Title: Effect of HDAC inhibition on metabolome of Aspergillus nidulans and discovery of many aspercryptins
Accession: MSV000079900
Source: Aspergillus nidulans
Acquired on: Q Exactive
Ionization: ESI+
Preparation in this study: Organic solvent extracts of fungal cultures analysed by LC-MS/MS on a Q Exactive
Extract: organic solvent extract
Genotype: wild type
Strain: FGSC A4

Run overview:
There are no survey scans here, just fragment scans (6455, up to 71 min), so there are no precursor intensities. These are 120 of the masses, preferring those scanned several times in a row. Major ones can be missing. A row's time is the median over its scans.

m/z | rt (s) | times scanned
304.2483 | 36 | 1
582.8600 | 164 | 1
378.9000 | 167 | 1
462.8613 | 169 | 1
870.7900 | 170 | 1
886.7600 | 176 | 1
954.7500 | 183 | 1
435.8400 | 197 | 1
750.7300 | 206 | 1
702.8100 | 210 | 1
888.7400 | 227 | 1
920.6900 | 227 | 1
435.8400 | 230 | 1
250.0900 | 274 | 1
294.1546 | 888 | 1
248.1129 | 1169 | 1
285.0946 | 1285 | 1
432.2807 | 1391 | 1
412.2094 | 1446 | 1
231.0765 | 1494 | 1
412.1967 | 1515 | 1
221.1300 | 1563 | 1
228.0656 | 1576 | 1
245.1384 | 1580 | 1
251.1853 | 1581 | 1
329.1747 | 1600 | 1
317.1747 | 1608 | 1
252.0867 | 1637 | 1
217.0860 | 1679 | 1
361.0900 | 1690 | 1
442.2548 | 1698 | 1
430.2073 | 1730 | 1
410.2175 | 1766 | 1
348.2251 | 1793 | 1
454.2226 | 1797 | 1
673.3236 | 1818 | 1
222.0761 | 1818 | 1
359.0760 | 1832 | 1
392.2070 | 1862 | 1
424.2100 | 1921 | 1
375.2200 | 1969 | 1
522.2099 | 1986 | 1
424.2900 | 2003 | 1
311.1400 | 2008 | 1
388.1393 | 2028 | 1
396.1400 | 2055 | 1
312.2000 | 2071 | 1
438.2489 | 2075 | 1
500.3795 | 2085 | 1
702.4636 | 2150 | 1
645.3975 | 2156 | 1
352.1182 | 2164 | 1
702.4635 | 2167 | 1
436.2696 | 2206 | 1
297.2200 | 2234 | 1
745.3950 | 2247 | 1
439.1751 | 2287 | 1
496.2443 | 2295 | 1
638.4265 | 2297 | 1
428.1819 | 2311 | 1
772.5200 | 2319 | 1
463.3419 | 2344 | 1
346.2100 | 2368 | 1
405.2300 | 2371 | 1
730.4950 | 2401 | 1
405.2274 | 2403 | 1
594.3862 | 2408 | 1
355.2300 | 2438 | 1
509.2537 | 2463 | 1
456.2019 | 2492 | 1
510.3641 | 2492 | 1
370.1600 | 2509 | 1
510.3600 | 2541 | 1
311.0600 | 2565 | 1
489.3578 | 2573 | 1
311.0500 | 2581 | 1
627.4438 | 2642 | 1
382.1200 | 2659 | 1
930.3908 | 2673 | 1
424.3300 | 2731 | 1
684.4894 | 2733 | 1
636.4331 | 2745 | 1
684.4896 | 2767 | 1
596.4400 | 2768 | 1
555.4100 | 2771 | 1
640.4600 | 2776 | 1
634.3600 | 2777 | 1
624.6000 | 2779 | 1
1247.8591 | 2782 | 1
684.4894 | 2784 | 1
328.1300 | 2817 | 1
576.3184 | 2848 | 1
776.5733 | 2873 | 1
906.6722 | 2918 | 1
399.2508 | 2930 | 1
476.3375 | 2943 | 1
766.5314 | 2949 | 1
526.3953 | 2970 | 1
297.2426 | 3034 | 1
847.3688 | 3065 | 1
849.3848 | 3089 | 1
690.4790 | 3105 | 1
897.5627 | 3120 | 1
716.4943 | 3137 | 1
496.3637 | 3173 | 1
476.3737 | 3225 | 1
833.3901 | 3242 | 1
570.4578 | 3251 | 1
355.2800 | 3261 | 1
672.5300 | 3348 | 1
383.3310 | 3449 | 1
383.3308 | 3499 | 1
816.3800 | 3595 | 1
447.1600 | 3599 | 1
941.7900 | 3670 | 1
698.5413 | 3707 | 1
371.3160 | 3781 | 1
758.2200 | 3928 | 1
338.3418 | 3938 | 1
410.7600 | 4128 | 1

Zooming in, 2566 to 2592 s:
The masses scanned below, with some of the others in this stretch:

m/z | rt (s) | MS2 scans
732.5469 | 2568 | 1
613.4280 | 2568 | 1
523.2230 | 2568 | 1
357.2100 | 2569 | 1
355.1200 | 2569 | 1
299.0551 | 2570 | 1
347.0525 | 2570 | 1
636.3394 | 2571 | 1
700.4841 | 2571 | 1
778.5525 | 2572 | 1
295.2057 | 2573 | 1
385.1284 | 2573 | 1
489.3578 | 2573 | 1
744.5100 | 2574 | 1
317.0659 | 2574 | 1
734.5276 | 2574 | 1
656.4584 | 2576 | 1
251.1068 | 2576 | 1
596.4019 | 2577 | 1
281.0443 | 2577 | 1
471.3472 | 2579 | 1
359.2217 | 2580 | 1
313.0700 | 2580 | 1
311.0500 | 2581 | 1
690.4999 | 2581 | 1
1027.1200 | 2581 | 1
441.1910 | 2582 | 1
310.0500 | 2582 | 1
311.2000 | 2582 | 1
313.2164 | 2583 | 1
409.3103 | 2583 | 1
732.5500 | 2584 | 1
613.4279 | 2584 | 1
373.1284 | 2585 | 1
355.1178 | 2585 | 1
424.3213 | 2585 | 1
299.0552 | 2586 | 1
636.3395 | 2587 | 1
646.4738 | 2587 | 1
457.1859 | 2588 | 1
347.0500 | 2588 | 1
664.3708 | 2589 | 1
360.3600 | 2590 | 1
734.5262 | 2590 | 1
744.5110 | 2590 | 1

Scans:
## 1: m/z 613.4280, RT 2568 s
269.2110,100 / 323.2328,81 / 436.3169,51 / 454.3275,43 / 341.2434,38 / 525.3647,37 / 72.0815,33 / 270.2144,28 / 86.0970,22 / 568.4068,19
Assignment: Ion C30H57N6O7+, likely [M+NH4]+ of C30H53N5O7; structure open. Likely class: Peptidomimetics.
Candidates for C30H53N5O7 [M+NH4]+, with the chance of each:
  emericellamide D, CCCCCCC(C)C1CC(=O)NCC(=O)NC(C(C)C)C(=O)NC(CC(C)C)C(=O)NC(C)C(=O)NC(C)C(=O)O1: 0.14
  CCCCCCCCC1CC(=O)NCC(=O)NC(C(C)C)C(=O)NC(CC(C)C)C(=O)NC(C)C(=O)NC(C)C(=O)O1 (in silico): 0.10
  emericellamide C, CCCCCCCC1OC(=O)C(C)NC(=O)C(C)NC(=O)C(CC(C)C)NC(=O)C(C(C)C)NC(=O)CNC(=O)C1C: 0.05
  none of these: 0.71
Assigned peaks:
  72.0815 C4H10N+
  86.0970 C5H12N+
  269.2110 C16H29O3+
  323.2328 C18H31N2O3+
  341.2434 C18H33N2O4+
  525.3647 C27H49N4O6+
  568.4068 C29H54N5O6+

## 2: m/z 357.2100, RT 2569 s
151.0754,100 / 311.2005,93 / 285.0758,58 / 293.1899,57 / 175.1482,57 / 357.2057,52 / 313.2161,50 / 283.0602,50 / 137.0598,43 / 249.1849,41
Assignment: Formula: undetermined. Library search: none.

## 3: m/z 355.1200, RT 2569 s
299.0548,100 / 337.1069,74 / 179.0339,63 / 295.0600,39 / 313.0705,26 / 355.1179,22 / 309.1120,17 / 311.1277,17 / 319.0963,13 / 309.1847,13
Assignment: Ion C20H19O6+, likely [M+H]+ of C20H18O6; structure open.
Assigned peaks:
  179.0339 C9H7O4+
  295.0600 C17H11O5+
  299.0548 C16H11O6+
  309.1120 C19H17O4+
  311.1277 C19H19O4+
  313.0705 C17H13O6+
  319.0963 C20H15O4+
  337.1069 C20H17O5+
  355.1179 precursor

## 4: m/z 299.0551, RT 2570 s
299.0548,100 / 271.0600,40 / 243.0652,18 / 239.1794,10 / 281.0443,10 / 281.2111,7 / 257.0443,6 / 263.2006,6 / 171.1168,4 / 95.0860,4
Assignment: Ion C16H11O6+, likely [M+H]+ of C16H10O6; structure open.
Assigned peaks:
  243.0652 C14H11O4+
  257.0443 C14H9O5+
  271.0600 C15H11O5+
  281.0443 C16H9O5+
  299.0548 precursor

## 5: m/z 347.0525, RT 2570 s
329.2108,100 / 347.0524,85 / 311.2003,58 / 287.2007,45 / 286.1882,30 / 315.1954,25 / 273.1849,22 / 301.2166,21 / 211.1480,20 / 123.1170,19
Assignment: Fragments with one fitting formula: 123.1170 C9H15+. Formula: undetermined. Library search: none.

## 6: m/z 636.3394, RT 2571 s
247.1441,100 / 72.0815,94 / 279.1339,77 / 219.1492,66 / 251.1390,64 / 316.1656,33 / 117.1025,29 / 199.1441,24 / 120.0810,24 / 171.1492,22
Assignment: Ion C34H46N5O7+, likely [M+H]+ of C34H45N5O7; structure open.
Assigned peaks:
  72.0815 C4H10N+
  117.1025 C5H13N2O+
  120.0810 C8H10N+
  171.1492 C9H19N2O+
  199.1441 C10H19N2O2+
  219.1492 C13H19N2O+
  247.1441 C14H19N2O2+
  251.1390 C13H19N2O3+
  279.1339 C14H19N2O4+
  316.1656 C17H22N3O3+

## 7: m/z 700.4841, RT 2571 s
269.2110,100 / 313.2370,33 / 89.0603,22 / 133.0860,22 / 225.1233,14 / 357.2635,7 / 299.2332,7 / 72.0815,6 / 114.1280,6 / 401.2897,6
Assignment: Tentative composition C34H70NO13+. This ion alone may not settle the call.
Assigned peaks:
  72.0815 C4H10N+
  89.0603 C4H9O2+
  114.1280 C7H16N+
  133.0860 C6H13O3+
  269.2110 C16H29O3+
  313.2370 C18H33O4+
  357.2635 C20H37O5+

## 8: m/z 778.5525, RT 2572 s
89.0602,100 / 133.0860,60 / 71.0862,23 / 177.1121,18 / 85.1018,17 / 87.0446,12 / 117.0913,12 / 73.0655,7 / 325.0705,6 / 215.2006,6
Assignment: Tentatively CCCCCCCCCOCCOCCOCCOCCOCCOCCOCCOCCOCCOCCOCCOCCOCCOCCO or a related isomer (C37H76O15, [M+NH4]+).
Candidates for C37H76O15 [M+NH4]+, with the chance of each:
  CCCCCCCCCOCCOCCOCCOCCOCCOCCOCCOCCOCCOCCOCCOCCOCCOCCO: 0.38
  none of these: 0.62
Assigned peaks:
  71.0862 C5H11+
  73.0655 C4H9O+
  85.1018 C6H13+
  87.0446 C4H7O2+
  89.0602 C4H9O2+
  117.0913 C6H13O2+
  133.0860 C6H13O3+
  177.1121 C8H17O4+
  215.2006 C13H27O2+

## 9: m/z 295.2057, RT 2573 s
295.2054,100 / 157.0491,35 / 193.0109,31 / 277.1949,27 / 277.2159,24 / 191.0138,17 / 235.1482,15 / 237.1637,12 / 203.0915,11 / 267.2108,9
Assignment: Mass differences fit H2O to 277.1949, CO to 267.2108. Formula: undetermined. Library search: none.

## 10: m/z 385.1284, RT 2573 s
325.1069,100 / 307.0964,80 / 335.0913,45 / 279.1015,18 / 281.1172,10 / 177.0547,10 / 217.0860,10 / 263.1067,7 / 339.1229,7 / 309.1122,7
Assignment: Ion C21H21O7+, likely [M+H]+ of C21H20O7; structure open.
Assigned peaks:
  177.0547 C10H9O3+
  217.0860 C13H13O3+
  263.1067 C18H15O2+
  279.1015 C18H15O3+
  281.1172 C18H17O3+
  307.0964 C19H15O4+
  309.1122 C19H17O4+
  325.1069 C19H17O5+
  335.0913 C20H15O5+
  339.1229 C20H19O5+

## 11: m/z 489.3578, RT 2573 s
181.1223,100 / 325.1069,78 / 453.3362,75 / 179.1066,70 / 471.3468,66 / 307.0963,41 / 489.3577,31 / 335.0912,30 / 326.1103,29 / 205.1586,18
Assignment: Composition C30H49O5+; not identified further.
Assigned peaks:
  179.1066 C11H15O2+
  181.1223 C11H17O2+
  205.1586 C14H21O+
  453.3362 C30H45O3+
  471.3468 C30H47O4+
  489.3577 precursor

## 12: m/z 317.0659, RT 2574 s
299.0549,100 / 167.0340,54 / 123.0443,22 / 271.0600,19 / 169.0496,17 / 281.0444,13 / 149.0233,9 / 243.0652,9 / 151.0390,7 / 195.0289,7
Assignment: Composition C16H13O7+; not identified further.
Assigned peaks:
  123.0443 C7H7O2+
  149.0233 C8H5O3+
  151.0390 C8H7O3+
  167.0340 C8H7O4+
  169.0496 C8H9O4+
  195.0289 C9H7O5+
  243.0652 C14H11O4+
  271.0600 C15H11O5+
  281.0444 C16H9O5+
  299.0549 C16H11O6+

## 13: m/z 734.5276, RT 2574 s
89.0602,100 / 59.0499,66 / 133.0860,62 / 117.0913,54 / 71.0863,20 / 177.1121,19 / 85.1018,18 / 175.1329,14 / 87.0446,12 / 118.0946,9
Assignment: Tentatively CCCCCCCCCOCCOCCOCCOCCOCCOCCOCCOCCOCCOCCOCCOCCOCCO or a related isomer (C35H72O14, [M+NH4]+). Likely class: Organooxygen compounds.
Candidates for C35H72O14 [M+NH4]+, with the chance of each:
  CCCCCCCCCOCCOCCOCCOCCOCCOCCOCCOCCOCCOCCOCCOCCOCCO: 0.40
  none of these: 0.60
Assigned peaks:
  59.0499 C3H7O+
  71.0863 C5H11+
  85.1018 C6H13+
  87.0446 C4H7O2+
  89.0602 C4H9O2+
  117.0913 C6H13O2+
  133.0860 C6H13O3+
  175.1329 C9H19O3+
  177.1121 C8H17O4+

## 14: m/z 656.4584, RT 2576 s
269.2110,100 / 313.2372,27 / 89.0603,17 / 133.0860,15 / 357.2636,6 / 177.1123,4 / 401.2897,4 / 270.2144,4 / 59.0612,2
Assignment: Ion C32H66NO12+, likely [M+NH4]+ of C32H62O12; structure open.
Candidates for C32H62O12 [M+NH4]+, with the chance of each:
  O=C(O)CCCCCCCCCCCCCCC(=O)OCCOCCOCCOCCOCCOCCOCCOCCO (in silico): 0.16
  none of these: 0.84
Assigned peaks:
  89.0603 C4H9O2+
  133.0860 C6H13O3+
  177.1123 C8H17O4+
  269.2110 C16H29O3+
  313.2372 C18H33O4+
  357.2636 C20H37O5+

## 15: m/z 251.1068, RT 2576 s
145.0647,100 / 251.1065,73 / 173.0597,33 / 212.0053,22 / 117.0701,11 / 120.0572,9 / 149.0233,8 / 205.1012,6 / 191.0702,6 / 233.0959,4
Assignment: Composition C17H15O2+; not identified further.
Assigned peaks:
  117.0701 C9H9+
  145.0647 C10H9O+
  173.0597 C11H9O2+
  205.1012 C16H13+
  233.0959 C17H13O+
  251.1065 precursor

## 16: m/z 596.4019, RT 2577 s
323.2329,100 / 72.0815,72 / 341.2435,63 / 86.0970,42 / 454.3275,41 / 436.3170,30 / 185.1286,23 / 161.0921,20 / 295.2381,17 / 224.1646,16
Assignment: Ion C30H54N5O7+, likely [M+H]+ of C30H53N5O7; structure open. Likely class: Peptidomimetics.
Assigned peaks:
  72.0815 C4H10N+
  86.0970 C5H12N+
  161.0921 C6H13N2O3+
  185.1286 C9H17N2O2+
  224.1646 C13H22NO2+
  295.2381 C17H31N2O2+
  323.2329 C18H31N2O3+
  341.2435 C18H33N2O4+
  436.3170 C24H42N3O4+
  454.3275 C24H44N3O5+

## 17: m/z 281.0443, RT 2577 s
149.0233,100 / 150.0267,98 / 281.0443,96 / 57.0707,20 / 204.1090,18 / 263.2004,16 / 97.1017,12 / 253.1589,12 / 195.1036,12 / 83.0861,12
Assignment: Fragments with one fitting formula: 97.1017 C7H13+, 83.0861 C6H11+, 57.0707 C4H9+. Formula: undetermined. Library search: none.

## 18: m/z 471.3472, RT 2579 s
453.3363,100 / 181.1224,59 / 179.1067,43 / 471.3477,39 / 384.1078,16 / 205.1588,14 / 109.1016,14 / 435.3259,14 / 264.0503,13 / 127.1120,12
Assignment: Composition C30H47O4+; not identified further.
Assigned peaks:
  109.1016 C8H13+
  127.1120 C8H15O+
  179.1067 C11H15O2+
  181.1224 C11H17O2+
  205.1588 C14H21O+
  435.3259 C30H43O2+
  453.3363 C30H45O3+
  471.3477 precursor

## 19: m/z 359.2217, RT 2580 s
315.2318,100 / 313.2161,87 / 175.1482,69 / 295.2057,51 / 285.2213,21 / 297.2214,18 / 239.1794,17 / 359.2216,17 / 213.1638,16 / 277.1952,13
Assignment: Composition C22H31O4+; not identified further.
Assigned peaks:
  175.1482 C13H19+
  213.1638 C16H21+
  239.1794 C18H23+
  277.1952 C21H25+
  285.2213 C20H29O+
  295.2057 C21H27O+
  297.2214 C21H29O+
  313.2161 C21H29O2+
  315.2318 C21H31O2+
  359.2216 precursor

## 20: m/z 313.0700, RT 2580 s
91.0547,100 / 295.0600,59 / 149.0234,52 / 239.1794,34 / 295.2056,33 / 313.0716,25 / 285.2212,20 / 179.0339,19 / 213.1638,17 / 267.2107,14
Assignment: Tentative composition C17H13O6+. May be an in-source fragment.
Assigned peaks:
  91.0547 C7H7+
  149.0234 C8H5O3+
  179.0339 C9H7O4+
  295.0600 C17H11O5+
  313.0716 precursor

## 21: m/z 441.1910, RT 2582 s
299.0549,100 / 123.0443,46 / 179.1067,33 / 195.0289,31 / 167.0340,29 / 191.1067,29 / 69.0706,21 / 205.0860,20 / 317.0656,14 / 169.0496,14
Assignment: Ion C25H29O7+, likely [M+H]+ of C25H28O7; structure open.
Assigned peaks:
  69.0706 C5H9+
  123.0443 C7H7O2+
  167.0340 C8H7O4+
  169.0496 C8H9O4+
  179.1067 C11H15O2+
  191.1067 C12H15O2+
  195.0289 C9H7O5+
  205.0860 C12H13O3+
  299.0549 C16H11O6+
  317.0656 C16H13O7+

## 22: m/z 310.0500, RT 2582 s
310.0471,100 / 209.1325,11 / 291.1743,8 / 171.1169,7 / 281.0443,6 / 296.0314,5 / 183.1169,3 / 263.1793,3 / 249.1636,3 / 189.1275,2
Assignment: Formula: undetermined. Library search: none.

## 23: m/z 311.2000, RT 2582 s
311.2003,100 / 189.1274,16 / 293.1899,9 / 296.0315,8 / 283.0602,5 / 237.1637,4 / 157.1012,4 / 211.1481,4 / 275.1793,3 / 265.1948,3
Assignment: Composition C21H27O2+; not identified further.
Assigned peaks:
  157.1012 C12H13+
  189.1274 C13H17O+
  211.1481 C16H19+
  237.1637 C18H21+
  265.1948 C20H25+
  275.1793 C21H23+
  293.1899 C21H25O+
  311.2003 precursor

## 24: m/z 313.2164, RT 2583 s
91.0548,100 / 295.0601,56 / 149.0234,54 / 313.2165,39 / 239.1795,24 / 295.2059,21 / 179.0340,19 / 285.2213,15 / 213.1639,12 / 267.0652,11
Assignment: Composition C21H29O2+; not identified further.
Assigned peaks:
  91.0548 C7H7+
  213.1639 C16H21+
  239.1795 C18H23+
  285.2213 C20H29O+
  295.2059 C21H27O+
  313.2165 precursor

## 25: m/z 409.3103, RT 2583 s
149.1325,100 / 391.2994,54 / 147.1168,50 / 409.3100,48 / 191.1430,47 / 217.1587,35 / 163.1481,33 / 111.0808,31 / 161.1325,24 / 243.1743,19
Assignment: Composition C28H41O2+; not identified further.
Assigned peaks:
  111.0808 C7H11O+
  147.1168 C11H15+
  149.1325 C11H17+
  161.1325 C12H17+
  163.1481 C12H19+
  191.1430 C13H19O+
  217.1587 C15H21O+
  243.1743 C17H23O+
  391.2994 C28H39O+
  409.3100 precursor

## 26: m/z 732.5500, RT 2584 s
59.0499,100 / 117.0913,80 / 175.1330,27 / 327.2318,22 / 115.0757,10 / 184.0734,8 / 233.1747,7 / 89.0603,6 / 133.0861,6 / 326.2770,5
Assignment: Best structure, with high confidence: PPG (12), CC(O)COC(C)COC(C)COC(C)COC(C)COC(C)COC(C)COC(C)COC(C)COC(C)COC(C)COC(C)CO (C36H74O13, [M+NH4]+). Likely class: Organooxygen compounds.
Candidates for C36H74O13 [M+NH4]+, with the chance of each:
  PPG (12), CC(O)COC(C)COC(C)COC(C)COC(C)COC(C)COC(C)COC(C)COC(C)COC(C)COC(C)COC(C)CO: 0.92
  none of these: 0.08
Assigned peaks:
  59.0499 C3H7O+
  89.0603 C4H9O2+
  115.0757 C6H11O2+
  117.0913 C6H13O2+
  133.0861 C6H13O3+
  175.1330 C9H19O3+
  233.1747 C12H25O4+
  327.2318 C22H31O2+

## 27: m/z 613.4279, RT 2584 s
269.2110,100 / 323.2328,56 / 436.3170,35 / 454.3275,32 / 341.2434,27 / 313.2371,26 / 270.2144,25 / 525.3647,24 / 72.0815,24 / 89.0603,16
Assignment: Ion C30H57N6O7+, likely [M+NH4]+ of C30H53N5O7; structure open. Likely class: Peptidomimetics.
Candidates for C30H53N5O7 [M+NH4]+, with the chance of each:
  emericellamide D, CCCCCCC(C)C1CC(=O)NCC(=O)NC(C(C)C)C(=O)NC(CC(C)C)C(=O)NC(C)C(=O)NC(C)C(=O)O1: 0.14
  CCCCCCCCC1CC(=O)NCC(=O)NC(C(C)C)C(=O)NC(CC(C)C)C(=O)NC(C)C(=O)NC(C)C(=O)O1 (in silico): 0.10
  emericellamide C, CCCCCCCC1OC(=O)C(C)NC(=O)C(C)NC(=O)C(CC(C)C)NC(=O)C(C(C)C)NC(=O)CNC(=O)C1C: 0.05
  none of these: 0.71
Assigned peaks:
  72.0815 C4H10N+
  269.2110 C16H29O3+
  323.2328 C18H31N2O3+
  341.2434 C18H33N2O4+
  525.3647 C27H49N4O6+

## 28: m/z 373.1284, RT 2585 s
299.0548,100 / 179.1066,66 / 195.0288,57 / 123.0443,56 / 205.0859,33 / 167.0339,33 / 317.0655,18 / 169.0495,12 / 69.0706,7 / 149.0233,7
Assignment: Ion C20H21O7+, likely [M+H]+ of C20H20O7; structure open. Likely class: Benzene and substituted derivatives.
Assigned peaks:
  69.0706 C5H9+
  123.0443 C7H7O2+
  149.0233 C8H5O3+
  167.0339 C8H7O4+
  169.0495 C8H9O4+
  179.1066 C11H15O2+
  195.0288 C9H7O5+
  205.0859 C12H13O3+
  299.0548 C16H11O6+
  317.0655 C16H13O7+

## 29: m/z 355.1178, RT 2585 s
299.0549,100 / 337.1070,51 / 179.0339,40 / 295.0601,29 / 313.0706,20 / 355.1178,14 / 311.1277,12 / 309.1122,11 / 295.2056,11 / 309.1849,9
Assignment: Composition C20H19O6+; not identified further. May be an in-source fragment.
Assigned peaks:
  179.0339 C9H7O4+
  295.0601 C17H11O5+
  299.0549 C16H11O6+
  309.1122 C19H17O4+
  311.1277 C19H19O4+
  313.0706 C17H13O6+
  337.1070 C20H17O5+
  355.1178 precursor

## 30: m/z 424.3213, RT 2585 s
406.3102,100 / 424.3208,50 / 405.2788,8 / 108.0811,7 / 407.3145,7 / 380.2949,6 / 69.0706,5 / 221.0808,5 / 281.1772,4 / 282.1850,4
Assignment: Composition C28H42NO2+; not identified further.
Assigned peaks:
  69.0706 C5H9+
  108.0811 C7H10N+
  282.1850 C19H24NO+
  380.2949 C26H38NO+
  406.3102 C28H40NO+
  424.3208 precursor

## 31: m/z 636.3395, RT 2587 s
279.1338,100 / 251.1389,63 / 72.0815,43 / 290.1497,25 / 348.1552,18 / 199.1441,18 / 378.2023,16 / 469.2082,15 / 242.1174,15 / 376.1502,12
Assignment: Ion C34H46N5O7+, likely [M+H]+ of C34H45N5O7; structure open.
Assigned peaks:
  72.0815 C4H10N+
  199.1441 C10H19N2O2+
  242.1174 C15H16NO2+
  251.1389 C13H19N2O3+
  279.1338 C14H19N2O4+
  290.1497 C15H20N3O3+
  348.1552 C17H22N3O5+
  376.1502 C18H22N3O6+
  378.2023 C19H28N3O5+
  469.2082 C24H29N4O6+

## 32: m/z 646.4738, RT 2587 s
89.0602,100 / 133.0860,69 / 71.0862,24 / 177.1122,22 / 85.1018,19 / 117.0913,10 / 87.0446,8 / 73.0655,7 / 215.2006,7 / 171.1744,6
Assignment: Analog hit: Polidocanol | CCCCCCCCCCCCOCCOCCOCCOCCOCCOCCOCCOCCOCCO | [M+NH4]+ | delta +46.0055 | +CH2O2. Likely C31H64O12, observed as [M+NH4]+. Treat the relationship as a lead only.
Assigned peaks:
  71.0862 C5H11+
  73.0655 C4H9O+
  85.1018 C6H13+
  87.0446 C4H7O2+
  89.0602 C4H9O2+
  117.0913 C6H13O2+
  133.0860 C6H13O3+
  177.1122 C8H17O4+
  215.2006 C13H27O2+

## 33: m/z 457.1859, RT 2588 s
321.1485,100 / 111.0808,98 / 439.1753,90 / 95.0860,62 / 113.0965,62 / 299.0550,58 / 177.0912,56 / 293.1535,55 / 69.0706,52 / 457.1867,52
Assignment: Composition C25H29O8+; not identified further.
Assigned peaks:
  69.0706 C5H9+
  95.0860 C7H11+
  111.0808 C7H11O+
  113.0965 C7H13O+
  177.0912 C11H13O2+
  293.1535 C20H21O2+
  299.0550 C16H11O6+
  321.1485 C21H21O3+
  439.1753 C25H27O7+
  457.1867 precursor

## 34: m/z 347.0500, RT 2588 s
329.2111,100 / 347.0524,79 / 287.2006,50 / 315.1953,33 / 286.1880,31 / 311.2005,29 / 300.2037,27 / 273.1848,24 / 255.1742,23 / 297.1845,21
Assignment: Formula: undetermined. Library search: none.

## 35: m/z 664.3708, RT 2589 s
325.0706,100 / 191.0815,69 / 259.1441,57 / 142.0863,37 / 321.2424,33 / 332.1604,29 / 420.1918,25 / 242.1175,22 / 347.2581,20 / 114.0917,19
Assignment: Fragments with one fitting formula: 114.0917 C6H12NO+. Formula: undetermined. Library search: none.

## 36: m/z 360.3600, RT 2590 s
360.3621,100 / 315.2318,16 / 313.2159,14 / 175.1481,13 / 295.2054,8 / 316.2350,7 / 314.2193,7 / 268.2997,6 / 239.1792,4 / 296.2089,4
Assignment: Formula: undetermined. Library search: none.

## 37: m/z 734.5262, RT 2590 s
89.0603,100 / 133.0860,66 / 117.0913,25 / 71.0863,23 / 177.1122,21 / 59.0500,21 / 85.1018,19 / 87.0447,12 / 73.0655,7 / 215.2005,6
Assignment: Tentatively CCCCCCCCCOCCOCCOCCOCCOCCOCCOCCOCCOCCOCCOCCOCCOCCO or a related isomer (C35H72O14, [M+NH4]+). Likely class: Organooxygen compounds.
Candidates for C35H72O14 [M+NH4]+, with the chance of each:
  CCCCCCCCCOCCOCCOCCOCCOCCOCCOCCOCCOCCOCCOCCOCCOCCO: 0.40
  none of these: 0.60
Assigned peaks:
  59.0500 C3H7O+
  71.0863 C5H11+
  73.0655 C4H9O+
  85.1018 C6H13+
  87.0447 C4H7O2+
  89.0603 C4H9O2+
  117.0913 C6H13O2+
  133.0860 C6H13O3+
  177.1122 C8H17O4+
  215.2005 C13H27O2+

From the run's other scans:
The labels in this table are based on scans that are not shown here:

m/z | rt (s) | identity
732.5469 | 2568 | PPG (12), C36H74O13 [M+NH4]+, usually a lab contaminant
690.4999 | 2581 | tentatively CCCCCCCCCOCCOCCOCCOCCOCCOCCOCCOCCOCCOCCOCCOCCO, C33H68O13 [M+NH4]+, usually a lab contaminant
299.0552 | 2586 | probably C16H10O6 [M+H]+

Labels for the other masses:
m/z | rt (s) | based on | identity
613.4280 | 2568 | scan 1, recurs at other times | probably C30H53N5O7 [M+NH4]+ (perhaps background, or a peak's tail)
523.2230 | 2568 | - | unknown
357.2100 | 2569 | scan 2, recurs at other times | unknown (perhaps background, or a peak's tail)
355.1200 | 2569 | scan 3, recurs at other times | probably C20H18O6 [M+H]+ (perhaps background, or a peak's tail)
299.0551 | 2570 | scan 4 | probably C16H10O6 [M+H]+
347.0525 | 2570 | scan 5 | unknown
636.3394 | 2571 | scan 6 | probably C34H45N5O7 [M+H]+
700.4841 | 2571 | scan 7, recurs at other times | tentatively C34H70NO13+ (perhaps background, or a peak's tail)
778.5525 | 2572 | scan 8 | tentatively CCCCCCCCCOCCOCCOCCOCCOCCOCCOCCOCCOCCOCCOCCOCCOCCOCCO or an isomer, C37H76O15 [M+NH4]+, usually a lab contaminant
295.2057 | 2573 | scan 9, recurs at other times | unknown (perhaps background, or a peak's tail)
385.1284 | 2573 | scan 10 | probably C21H20O7 [M+H]+
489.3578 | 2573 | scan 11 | C30H49O5+
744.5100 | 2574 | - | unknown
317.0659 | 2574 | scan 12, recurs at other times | C16H13O7+ (perhaps background, or a peak's tail)
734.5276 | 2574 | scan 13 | tentatively CCCCCCCCCOCCOCCOCCOCCOCCOCCOCCOCCOCCOCCOCCOCCOCCO or an isomer, C35H72O14 [M+NH4]+, usually a lab contaminant
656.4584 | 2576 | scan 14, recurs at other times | probably C32H62O12 [M+NH4]+ (perhaps background, or a peak's tail)
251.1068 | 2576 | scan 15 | C17H15O2+
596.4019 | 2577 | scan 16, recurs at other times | probably C30H53N5O7 [M+H]+ (perhaps background, or a peak's tail)
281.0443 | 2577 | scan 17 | unknown
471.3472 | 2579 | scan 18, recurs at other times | C30H47O4+ (perhaps background, or a peak's tail)
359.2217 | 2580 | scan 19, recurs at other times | C22H31O4+ (perhaps background, or a peak's tail)
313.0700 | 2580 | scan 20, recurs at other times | tentatively C17H13O6+ (perhaps background, or a peak's tail)
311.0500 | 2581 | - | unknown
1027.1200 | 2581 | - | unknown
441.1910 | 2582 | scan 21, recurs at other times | probably C25H28O7 [M+H]+ (perhaps background, or a peak's tail)
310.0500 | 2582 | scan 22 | unknown
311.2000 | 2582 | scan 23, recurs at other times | C21H27O2+ (perhaps background, or a peak's tail)
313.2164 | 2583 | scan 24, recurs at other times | C21H29O2+ (perhaps background, or a peak's tail)
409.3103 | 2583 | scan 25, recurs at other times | C28H41O2+ (perhaps background, or a peak's tail)
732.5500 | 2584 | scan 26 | PPG (12), C36H74O13 [M+NH4]+, usually a lab contaminant
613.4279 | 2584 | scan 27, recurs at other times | probably C30H53N5O7 [M+NH4]+ (perhaps background, or a peak's tail)
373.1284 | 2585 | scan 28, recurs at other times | probably C20H20O7 [M+H]+ (perhaps background, or a peak's tail)
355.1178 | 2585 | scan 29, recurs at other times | probably C20H19O6+ (perhaps background, or a peak's tail)
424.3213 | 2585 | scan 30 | C28H42NO2+
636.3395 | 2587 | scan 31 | probably C34H45N5O7 [M+H]+
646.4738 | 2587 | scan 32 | probably C31H64O12 [M+NH4]+
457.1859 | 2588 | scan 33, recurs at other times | C25H29O8+ (perhaps background, or a peak's tail)
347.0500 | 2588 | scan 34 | unknown
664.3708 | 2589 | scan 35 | unknown
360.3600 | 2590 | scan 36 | unknown
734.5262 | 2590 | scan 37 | tentatively CCCCCCCCCOCCOCCOCCOCCOCCOCCOCCOCCOCCOCCOCCOCCOCCO or an isomer, C35H72O14 [M+NH4]+, usually a lab contaminant
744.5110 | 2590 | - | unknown